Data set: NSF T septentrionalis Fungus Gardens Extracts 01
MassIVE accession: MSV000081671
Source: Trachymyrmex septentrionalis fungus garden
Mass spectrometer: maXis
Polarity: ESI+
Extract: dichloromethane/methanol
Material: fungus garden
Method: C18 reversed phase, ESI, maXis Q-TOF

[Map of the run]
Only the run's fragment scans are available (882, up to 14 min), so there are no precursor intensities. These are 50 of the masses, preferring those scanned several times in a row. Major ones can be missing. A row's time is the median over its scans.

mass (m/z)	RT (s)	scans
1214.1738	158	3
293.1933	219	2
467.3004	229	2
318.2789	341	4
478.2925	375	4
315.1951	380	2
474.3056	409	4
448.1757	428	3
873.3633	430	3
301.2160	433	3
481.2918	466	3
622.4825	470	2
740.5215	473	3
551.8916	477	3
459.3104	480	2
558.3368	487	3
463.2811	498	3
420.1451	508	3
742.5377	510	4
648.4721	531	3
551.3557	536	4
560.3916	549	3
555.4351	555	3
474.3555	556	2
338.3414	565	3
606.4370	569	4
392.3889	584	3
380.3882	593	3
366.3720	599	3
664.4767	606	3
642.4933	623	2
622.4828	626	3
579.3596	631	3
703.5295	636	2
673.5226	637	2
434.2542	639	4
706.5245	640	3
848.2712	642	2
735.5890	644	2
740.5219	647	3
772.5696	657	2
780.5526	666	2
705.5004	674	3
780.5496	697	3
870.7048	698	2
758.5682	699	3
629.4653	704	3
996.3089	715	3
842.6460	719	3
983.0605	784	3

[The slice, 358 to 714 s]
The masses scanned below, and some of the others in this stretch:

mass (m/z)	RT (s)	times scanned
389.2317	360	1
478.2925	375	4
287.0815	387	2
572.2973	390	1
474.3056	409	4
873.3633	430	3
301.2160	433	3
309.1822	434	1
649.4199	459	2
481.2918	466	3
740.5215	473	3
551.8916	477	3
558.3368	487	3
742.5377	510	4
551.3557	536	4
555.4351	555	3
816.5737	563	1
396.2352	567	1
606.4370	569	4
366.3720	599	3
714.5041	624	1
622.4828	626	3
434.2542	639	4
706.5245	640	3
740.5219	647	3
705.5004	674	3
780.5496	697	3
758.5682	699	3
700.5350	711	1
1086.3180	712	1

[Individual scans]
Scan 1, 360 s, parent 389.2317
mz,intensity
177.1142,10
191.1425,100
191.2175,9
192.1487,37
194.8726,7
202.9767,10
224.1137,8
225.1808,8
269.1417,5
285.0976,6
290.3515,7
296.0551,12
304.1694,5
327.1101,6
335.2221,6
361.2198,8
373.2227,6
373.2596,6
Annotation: Tentative composition C23H33O5+.
Annotated peaks:
  335.2221 C20H31O4+ (C3H2O lost)
  191.1425 C13H19O+ (C10H14O4 lost)
Candidates, with the chance of each:
  C=CC1(C)CC(=O)C2(O)C(C)(O1)C(OC(=O)CC)C(O)C1C(C)(C)CCC(O)C12C as [M+H-2H2O]+: 0.06
  C=CC1(C)CC(=O)C2(O)C(C)(O1)C(OC(C)=O)C(O)C1C(C)(C)CCC(OC)C12C as [M+H-2H2O]+: 0.04
  CC(=O)C=CC1=C(C)C(OC(=O)C23CCC(C)(C(=O)O2)C3(C)C)CCC1(C)C as [M+H]+: 0.03
  something else: 0.87

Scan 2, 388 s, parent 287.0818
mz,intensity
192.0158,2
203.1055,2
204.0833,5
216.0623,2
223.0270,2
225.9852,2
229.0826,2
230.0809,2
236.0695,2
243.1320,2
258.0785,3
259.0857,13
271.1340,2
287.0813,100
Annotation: Candidate ion formulas, none certain: C9H21O6P2+, score 0.11.

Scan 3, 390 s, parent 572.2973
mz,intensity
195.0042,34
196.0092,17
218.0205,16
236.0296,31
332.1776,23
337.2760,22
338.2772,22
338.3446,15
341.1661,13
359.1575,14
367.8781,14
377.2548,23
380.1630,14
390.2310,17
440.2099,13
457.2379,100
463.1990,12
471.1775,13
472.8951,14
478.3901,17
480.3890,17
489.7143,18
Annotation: Candidate ion formulas, none certain: C28H47NO9P+, score 0.36.

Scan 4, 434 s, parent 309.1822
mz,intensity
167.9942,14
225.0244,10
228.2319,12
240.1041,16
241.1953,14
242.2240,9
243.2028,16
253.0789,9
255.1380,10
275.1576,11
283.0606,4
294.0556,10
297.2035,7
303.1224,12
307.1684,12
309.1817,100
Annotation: Tentative composition C19H26NaO2+. Another ion of the same compound would help confirm this.

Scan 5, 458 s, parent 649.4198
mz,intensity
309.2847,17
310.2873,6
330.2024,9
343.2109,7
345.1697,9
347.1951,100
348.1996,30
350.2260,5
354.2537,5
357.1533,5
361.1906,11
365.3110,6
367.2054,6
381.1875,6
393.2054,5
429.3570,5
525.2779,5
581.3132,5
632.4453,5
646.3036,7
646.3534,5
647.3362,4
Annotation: Tentative composition C39H57N2O6+.
Annotated peaks:
  429.3570 C25H49O5+
  393.2054 C25H29O4+
  361.1906 C23H25N2O2+
  347.1951 C19H27N2O4+
  345.1697 C20H25O5+
  343.2109 C18H31O6+

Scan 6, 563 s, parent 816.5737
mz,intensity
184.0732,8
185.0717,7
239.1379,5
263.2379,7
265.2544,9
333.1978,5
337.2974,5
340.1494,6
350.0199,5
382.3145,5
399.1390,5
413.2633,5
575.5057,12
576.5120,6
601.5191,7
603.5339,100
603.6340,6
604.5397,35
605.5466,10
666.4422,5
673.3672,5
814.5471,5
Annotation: Probably PS 38:2, C44H82NO10P, as [M+H]+.
Annotated peaks:
  603.5339 C39H71O4+
  601.5191 C39H69O4+
  576.5120 C33H71NO4P+
  575.5057 C37H67O4+
  263.2379 C18H31O+
  184.0732 C5H15NO4P+

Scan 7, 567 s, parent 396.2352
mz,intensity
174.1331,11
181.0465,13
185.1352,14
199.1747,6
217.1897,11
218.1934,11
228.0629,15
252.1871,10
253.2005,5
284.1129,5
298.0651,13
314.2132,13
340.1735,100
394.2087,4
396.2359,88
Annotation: Candidate ion formulas, none certain: C25H34NOS+, score 0.11. Losses from the precursor: C4H8 to 340.1735.

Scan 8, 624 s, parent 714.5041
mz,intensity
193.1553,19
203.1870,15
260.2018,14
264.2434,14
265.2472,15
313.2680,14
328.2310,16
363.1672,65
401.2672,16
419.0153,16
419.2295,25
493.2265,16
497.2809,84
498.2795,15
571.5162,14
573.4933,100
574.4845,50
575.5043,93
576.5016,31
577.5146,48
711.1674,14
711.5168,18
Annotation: Tentative composition C39H73NO8P+.

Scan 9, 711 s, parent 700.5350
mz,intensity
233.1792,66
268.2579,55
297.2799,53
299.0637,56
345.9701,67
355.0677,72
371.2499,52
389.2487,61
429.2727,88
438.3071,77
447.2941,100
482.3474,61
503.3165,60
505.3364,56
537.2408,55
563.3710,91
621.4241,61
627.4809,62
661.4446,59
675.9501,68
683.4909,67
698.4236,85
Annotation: Tentative composition C39H74NO9+.

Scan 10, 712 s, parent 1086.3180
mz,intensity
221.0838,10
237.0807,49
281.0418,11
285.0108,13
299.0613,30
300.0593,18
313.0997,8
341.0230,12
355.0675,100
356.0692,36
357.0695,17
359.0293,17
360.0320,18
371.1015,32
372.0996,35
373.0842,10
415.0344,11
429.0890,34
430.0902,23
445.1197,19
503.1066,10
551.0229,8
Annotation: Likely siloxane background ion.

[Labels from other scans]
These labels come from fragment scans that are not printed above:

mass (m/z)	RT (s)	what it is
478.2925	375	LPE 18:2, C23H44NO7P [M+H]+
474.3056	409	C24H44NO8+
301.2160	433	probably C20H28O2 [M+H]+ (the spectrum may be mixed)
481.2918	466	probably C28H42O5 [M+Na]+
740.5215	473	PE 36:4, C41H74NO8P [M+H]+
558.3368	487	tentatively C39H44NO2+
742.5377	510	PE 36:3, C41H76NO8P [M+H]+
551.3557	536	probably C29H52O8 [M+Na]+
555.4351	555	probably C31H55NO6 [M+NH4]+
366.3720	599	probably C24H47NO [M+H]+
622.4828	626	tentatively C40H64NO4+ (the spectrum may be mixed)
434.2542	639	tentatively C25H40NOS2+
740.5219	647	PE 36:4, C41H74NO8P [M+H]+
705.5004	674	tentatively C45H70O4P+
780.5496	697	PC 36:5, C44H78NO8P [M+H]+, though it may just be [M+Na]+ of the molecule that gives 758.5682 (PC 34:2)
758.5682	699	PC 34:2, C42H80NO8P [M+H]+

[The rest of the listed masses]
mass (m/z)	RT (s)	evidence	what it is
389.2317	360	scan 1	tentatively C23H33O5+
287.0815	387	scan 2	no label
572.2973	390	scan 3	no label
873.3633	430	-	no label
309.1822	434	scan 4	tentatively C19H26NaO2+
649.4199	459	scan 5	tentatively C39H57N2O6+
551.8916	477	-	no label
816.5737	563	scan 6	likely PS 38:2, C44H82NO10P [M+H]+
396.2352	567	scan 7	no label
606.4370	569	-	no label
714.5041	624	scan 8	tentatively C39H73NO8P+
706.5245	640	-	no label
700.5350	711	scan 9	tentatively C39H74NO9+
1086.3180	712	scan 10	probably a siloxane background ion